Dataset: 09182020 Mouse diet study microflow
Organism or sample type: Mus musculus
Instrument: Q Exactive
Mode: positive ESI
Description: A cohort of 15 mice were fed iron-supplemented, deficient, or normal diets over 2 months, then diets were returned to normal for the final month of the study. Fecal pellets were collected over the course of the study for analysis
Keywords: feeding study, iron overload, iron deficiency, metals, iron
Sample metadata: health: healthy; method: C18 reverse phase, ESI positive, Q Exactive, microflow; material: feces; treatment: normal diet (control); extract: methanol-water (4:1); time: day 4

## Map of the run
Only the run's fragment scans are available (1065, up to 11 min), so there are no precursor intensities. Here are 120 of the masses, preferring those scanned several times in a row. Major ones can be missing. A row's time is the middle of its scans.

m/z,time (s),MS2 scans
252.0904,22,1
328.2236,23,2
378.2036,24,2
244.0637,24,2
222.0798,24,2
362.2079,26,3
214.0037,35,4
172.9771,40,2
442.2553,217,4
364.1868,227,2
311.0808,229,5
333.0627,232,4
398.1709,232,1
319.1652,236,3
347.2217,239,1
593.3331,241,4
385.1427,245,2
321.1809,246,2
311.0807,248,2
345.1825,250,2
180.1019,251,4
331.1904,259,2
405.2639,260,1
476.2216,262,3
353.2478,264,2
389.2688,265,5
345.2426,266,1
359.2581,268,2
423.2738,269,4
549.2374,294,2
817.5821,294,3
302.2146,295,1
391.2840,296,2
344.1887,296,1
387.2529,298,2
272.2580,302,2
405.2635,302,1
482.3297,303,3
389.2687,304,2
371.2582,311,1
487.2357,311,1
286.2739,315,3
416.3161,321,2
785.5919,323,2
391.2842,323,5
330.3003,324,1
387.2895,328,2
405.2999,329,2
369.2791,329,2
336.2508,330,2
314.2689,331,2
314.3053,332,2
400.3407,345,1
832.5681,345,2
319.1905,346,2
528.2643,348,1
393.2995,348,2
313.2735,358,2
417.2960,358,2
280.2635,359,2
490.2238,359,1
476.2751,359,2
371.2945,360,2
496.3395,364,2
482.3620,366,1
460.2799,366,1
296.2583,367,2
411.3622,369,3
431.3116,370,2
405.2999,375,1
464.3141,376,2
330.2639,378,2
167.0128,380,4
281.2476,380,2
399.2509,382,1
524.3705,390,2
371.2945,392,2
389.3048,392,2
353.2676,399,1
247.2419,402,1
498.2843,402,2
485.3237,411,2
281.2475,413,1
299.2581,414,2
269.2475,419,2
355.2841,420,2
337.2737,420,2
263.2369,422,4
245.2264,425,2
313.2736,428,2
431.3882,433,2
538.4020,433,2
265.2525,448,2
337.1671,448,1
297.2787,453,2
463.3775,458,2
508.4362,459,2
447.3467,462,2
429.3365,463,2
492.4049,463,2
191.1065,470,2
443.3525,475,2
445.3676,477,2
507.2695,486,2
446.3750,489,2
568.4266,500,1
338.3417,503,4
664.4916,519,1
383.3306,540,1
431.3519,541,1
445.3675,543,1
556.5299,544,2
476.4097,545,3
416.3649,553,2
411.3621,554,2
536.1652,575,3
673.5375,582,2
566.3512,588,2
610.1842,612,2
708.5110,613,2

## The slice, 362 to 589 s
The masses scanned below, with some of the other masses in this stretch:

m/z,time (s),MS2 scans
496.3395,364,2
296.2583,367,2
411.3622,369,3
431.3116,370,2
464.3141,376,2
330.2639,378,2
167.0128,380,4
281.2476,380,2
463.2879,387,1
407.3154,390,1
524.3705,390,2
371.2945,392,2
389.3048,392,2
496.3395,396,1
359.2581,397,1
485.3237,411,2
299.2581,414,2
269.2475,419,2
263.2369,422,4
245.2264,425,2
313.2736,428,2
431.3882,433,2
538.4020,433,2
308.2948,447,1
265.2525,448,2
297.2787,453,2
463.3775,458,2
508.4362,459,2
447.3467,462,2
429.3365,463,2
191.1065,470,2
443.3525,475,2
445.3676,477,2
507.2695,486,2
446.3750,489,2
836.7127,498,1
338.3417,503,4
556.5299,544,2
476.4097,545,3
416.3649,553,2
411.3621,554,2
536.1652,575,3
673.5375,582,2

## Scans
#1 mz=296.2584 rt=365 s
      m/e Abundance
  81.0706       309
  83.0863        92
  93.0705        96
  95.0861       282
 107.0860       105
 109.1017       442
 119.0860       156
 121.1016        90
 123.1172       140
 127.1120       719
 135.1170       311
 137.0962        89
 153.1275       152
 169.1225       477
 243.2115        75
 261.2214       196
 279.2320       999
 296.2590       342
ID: Composition C18H34NO2+; not identified further.

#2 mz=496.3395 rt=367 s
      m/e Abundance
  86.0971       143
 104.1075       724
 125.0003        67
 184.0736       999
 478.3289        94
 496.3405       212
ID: lysophosphatidylcholine; LPC 16:0; C24H50NO7P; [M+H]+. The spectrum gives chain length, not branching or attachment site.

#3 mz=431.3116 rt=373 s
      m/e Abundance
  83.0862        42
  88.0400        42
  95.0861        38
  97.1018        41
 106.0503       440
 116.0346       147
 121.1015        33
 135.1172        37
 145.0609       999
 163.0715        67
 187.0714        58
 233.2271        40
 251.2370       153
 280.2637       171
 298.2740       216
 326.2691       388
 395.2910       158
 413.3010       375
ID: C22H43N2O6+; most likely C22H42N2O6 as [M+H]+. No structure assigned.

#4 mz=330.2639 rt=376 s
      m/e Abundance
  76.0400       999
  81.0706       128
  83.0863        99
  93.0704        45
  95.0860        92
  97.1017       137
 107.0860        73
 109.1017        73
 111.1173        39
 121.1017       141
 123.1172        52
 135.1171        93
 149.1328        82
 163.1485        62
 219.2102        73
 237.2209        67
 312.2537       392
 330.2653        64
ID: Peaks explained: 312.2537 C18H34NO3+, 76.0400 C2H6NO2+. Level 2: 3-hydroxyhexadecanoyl glycine | C18H35NO4 | [M+H]+ | C(CCCC)CCCCCCCCC(O)CC(=O)NCC(=O)O Chain isomers are possible.

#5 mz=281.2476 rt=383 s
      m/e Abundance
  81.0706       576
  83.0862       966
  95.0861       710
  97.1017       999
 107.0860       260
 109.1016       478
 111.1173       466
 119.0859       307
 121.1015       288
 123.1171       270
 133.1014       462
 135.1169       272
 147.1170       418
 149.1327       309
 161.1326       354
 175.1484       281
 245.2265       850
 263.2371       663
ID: Fragment formulas: 97.1017 C7H13+, 83.0862 C6H11+. Composition C18H33O2+; not identified further.

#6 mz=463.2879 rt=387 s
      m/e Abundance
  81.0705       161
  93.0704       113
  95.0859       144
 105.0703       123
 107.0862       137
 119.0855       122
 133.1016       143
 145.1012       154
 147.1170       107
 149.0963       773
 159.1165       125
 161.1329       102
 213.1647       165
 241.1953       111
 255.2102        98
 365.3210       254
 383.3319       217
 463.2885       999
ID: C27H43O4S+; most likely C27H46O6S as [M+H-2H2O]+. No structure assigned. Likely class: Steroids and steroid derivatives.

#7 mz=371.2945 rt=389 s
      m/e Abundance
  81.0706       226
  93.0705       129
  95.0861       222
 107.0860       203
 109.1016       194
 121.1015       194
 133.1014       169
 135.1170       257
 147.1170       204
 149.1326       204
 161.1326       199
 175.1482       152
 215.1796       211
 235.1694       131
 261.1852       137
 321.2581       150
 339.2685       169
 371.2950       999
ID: Assigned ions: 215.1796 C16H23+, 149.1326 C11H17+, 147.1170 C11H15+, 135.1170 C10H15+, 95.0861 C7H11+, 81.0706 C6H9+. Composition C25H39O2+; not identified further. Likely class: Steroids and steroid derivatives.

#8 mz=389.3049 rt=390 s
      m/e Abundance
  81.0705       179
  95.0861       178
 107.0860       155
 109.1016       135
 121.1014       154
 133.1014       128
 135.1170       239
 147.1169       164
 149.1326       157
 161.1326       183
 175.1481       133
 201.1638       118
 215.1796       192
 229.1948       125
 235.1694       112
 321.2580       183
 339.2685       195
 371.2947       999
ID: Composition C25H41O3+; not identified further. Likely class: Steroids and steroid derivatives.
Chance of each structure for C25H42O4 [M+H-H2O]+: Methyl Deoxycholate, COC(=O)CCC(C)C1CCC2C3CCC4CC(O)CCC4(C)C3CC(O)C12C 23%; COC1CCC2(C)C(CCC3C2CC(O)C2(C)C(C(C)CCC(=O)O)CCC32)C1 3%; none of these 74%

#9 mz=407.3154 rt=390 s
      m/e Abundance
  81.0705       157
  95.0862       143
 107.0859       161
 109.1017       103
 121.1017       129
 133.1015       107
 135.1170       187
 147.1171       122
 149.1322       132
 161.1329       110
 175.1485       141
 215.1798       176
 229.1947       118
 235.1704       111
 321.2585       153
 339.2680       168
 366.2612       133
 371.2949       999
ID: [M+H]+ of Methyl Deoxycholate (C25H42O4); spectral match. C(C)(CCC(=O)OC)C1CCC2C3CCC4CC(O)CCC4(C)C3CC(O)C12C. Compound class: Lipids and lipid-like molecules / Steroids and steroid derivatives.

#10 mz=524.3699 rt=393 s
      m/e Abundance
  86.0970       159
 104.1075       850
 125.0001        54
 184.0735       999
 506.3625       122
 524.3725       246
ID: Level 3: LPC 18:0 | C26H54NO7P | [M+H]+.

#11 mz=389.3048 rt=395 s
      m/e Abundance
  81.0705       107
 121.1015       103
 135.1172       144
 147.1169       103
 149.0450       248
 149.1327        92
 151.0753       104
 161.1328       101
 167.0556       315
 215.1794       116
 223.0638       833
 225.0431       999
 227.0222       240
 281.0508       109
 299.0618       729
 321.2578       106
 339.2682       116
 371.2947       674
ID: Elutes with scan 9, and the two masses fit one molecule, C25H42O4, as [M+H]+ there and [M+H-H2O]+ here. From this scan alone: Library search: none. No formula scored well. Mass differences fit H2O to 371.2947. Small ions: 161.1328 C12H17+, 149.0450 C5H9O5+, 147.1169 C11H15+, 135.1172 C10H15+, 81.0705 C6H9+.

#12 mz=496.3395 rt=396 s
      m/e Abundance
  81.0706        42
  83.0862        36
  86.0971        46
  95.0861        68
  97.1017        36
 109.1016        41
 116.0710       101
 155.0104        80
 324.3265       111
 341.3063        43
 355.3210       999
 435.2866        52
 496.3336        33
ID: Peaks explained: 355.3210 C22H43O3+, 341.3063 C21H41O3+, 324.3265 C21H42NO+, 155.0104 C3H8O5P+, 116.0710 C5H10NO2+, 95.0861 C7H11+. Fragments are those of a lysophosphatidylethanolamine. Mass fits LPE 19:0, C24H50NO7P, as [M+H]+. Branching and the place of the chain on the backbone are not determined.

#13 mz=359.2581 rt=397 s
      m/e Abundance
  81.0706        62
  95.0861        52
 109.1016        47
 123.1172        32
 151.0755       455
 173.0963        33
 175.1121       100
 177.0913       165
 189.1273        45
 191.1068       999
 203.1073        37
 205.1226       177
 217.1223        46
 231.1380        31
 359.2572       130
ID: Composition C23H35O3+; not identified further.

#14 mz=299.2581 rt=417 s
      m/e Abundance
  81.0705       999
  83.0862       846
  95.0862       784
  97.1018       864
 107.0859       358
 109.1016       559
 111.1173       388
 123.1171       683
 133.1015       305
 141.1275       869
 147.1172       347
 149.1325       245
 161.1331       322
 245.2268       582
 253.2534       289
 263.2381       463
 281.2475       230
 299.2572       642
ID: Assigned product ions: 141.1275 C9H17O+, 97.1018 C7H13+, 81.0705 C6H9+. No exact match. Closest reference: FA 18:2 ([M+H]+ 281.2475), shifted by +18.0106 (+H2O). That gives C18H35O3+. Suggests water added: a hydrated form, or a less dehydrated ion of the same compound. The formula is firmer than the structure.

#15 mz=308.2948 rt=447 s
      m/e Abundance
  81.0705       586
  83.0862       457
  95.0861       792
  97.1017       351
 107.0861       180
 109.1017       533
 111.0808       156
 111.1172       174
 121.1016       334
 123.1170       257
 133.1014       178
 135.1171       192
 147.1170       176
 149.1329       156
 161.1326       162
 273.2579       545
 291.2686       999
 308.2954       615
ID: Tentatively the lipid FA 20:2 amide (C20H37NO, [M+H]+).

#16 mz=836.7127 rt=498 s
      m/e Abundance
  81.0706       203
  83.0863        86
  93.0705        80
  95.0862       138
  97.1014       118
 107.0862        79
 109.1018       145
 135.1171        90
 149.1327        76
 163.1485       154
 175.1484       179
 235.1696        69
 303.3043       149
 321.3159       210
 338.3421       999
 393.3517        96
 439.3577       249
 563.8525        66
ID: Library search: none. No formula scored well. Small ions: 163.1485 C12H19+, 135.1171 C10H15+, 109.1018 C8H13+, 97.1014 C7H13+, 95.0862 C7H11+.

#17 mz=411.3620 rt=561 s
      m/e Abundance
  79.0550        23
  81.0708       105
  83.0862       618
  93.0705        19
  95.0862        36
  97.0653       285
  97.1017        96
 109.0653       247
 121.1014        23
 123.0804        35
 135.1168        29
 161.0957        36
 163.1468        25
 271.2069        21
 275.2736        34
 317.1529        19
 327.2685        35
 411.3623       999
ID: [M+H]+ of C29H46O; best candidate, uncertain: Stigmasta-4,22-dien-3-one, CCC(C=CC(C)C1CCC2C3CCC4=CC(=O)CCC4(C)C3CCC12C)C(C)C. Likely class: Steroids and steroid derivatives.
Chance of each structure for C29H46O [M+H]+: Stigmasta-4,22-dien-3-one, CCC(C=CC(C)C1CCC2C3CCC4=CC(=O)CCC4(C)C3CCC12C)C(C)C 55%; none of these 45%

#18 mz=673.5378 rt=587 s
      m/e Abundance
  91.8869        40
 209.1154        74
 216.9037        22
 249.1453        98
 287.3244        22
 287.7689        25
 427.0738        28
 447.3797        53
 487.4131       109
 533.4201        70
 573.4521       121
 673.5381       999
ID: Tentative composition C40H74NaO6+.

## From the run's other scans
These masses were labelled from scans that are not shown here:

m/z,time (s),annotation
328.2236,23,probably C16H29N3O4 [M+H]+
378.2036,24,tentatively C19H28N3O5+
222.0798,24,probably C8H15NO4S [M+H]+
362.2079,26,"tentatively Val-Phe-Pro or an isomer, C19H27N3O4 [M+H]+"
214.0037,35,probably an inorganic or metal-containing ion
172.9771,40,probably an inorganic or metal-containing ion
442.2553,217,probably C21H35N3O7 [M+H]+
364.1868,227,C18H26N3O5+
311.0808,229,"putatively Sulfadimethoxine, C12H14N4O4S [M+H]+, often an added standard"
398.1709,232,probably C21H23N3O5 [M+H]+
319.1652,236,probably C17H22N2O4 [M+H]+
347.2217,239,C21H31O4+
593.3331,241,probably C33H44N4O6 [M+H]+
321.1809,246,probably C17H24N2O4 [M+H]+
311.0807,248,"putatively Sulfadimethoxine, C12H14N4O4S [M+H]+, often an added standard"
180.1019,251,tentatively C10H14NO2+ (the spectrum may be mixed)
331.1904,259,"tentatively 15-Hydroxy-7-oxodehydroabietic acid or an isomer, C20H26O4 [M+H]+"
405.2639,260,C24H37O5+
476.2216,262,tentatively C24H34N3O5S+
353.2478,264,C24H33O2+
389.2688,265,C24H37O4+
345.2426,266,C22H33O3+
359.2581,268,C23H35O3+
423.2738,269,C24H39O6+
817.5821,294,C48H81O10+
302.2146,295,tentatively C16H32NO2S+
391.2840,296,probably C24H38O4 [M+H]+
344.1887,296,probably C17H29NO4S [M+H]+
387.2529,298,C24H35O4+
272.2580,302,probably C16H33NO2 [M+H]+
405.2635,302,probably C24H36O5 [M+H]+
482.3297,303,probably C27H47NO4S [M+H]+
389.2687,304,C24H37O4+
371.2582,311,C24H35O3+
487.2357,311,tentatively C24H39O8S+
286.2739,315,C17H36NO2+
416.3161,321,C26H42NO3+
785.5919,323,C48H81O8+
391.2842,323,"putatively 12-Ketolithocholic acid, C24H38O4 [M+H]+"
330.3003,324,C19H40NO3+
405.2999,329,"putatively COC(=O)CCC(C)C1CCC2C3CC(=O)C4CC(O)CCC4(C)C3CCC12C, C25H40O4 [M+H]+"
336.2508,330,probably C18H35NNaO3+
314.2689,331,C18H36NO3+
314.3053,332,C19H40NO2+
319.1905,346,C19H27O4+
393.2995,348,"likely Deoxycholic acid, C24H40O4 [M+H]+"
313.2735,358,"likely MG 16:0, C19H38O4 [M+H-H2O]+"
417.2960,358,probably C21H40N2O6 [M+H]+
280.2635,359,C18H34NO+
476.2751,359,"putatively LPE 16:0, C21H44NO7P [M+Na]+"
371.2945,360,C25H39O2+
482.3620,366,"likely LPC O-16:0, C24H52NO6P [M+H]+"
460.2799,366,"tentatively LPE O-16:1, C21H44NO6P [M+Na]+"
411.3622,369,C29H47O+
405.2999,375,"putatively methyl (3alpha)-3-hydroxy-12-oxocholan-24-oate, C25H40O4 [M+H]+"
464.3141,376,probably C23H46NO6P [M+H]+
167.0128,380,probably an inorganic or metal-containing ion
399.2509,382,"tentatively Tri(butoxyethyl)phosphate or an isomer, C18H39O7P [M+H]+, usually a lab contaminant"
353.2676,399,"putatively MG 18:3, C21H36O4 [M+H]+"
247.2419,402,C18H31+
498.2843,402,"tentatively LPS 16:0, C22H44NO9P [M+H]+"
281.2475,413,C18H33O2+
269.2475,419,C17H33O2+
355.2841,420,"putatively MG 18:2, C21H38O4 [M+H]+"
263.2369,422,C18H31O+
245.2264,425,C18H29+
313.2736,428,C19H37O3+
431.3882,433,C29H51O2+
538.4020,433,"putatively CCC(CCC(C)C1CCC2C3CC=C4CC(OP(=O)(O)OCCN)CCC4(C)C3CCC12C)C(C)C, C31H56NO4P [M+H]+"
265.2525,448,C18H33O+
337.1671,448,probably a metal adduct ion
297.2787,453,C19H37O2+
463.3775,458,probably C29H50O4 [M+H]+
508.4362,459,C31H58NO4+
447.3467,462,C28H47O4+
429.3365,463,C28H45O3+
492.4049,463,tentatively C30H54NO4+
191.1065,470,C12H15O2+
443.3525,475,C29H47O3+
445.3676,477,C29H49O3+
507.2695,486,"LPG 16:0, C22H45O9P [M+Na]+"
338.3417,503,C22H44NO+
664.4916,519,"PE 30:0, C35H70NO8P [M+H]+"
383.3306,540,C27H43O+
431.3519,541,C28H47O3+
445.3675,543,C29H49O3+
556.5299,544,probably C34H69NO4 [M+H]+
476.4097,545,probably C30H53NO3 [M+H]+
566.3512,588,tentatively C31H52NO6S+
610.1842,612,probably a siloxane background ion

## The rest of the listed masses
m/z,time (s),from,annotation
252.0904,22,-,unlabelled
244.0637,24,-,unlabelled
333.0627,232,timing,"probably [M+Na]+ of the molecule that gives 311.0808 (putatively Sulfadimethoxine), often an added standard"
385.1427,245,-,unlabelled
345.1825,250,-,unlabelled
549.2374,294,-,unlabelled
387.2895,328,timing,probably [M+H-H2O]+ of the molecule that gives 405.2999 (C25H40O4)
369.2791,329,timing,probably [M+H-2H2O]+ of the molecule that gives 405.2999 (C25H40O4)
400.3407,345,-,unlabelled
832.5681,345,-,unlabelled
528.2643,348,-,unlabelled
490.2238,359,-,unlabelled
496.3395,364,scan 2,"LPC 16:0, C24H50NO7P [M+H]+"
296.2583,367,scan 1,C18H34NO2+
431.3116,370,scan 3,probably C22H42N2O6 [M+H]+
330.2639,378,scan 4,"putatively 3-hydroxyhexadecanoyl glycine or an isomer, C18H35NO4 [M+H]+"
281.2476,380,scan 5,C18H33O2+
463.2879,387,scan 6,probably C27H46O6S [M+H-2H2O]+
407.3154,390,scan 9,"putatively Methyl Deoxycholate, C25H42O4 [M+H]+"
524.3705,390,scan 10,"LPC 18:0, C26H54NO7P [M+H]+"
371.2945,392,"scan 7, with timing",probably [M+H-2H2O]+ of the molecule that gives 407.3154 (putatively Methyl Deoxycholate)
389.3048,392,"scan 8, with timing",probably [M+H-H2O]+ of the molecule that gives 407.3154 (putatively Methyl Deoxycholate)
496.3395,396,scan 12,"LPE 19:0, C24H50NO7P [M+H]+"
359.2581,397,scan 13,C23H35O3+
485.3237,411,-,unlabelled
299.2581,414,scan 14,C18H35O3+
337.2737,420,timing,probably [M+H-H2O]+ of the molecule that gives 355.2841 (putatively MG 18:2)
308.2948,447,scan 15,"tentatively FA 20:2 amide, C20H37NO [M+H]+"
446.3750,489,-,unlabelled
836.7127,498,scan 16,unlabelled
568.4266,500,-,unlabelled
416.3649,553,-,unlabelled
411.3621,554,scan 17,"tentatively Stigmasta-4,22-dien-3-one, C29H46O [M+H]+"
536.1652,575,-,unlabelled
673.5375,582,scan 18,tentatively C40H74NaO6+
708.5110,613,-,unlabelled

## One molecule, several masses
- At 229 s, 2 masses probably come from one molecule, putatively Sulfadimethoxine (C12H14N4O4S), often an added standard: 311.0808 [M+H]+ and 333.0627 [M+Na]+.
- At 329 s, 3 masses probably come from one molecule, putatively COC(=O)CCC(C)C1CCC2C3CC(=O)C4CC(O)CCC4(C)C3CCC12C (C25H40O4): 405.2999 [M+H]+, 387.2895 [M+H-H2O]+ and 369.2791 [M+H-2H2O]+.
- At 390 s, 3 masses probably come from one molecule, putatively Methyl Deoxycholate (C25H42O4): 407.3154 [M+H]+, 389.3048 [M+H-H2O]+ and 371.2945 [M+H-2H2O]+.
- At 420 s, 2 masses probably come from one molecule, putatively MG 18:2 (C21H38O4): 355.2841 [M+H]+ and 337.2737 [M+H-H2O]+.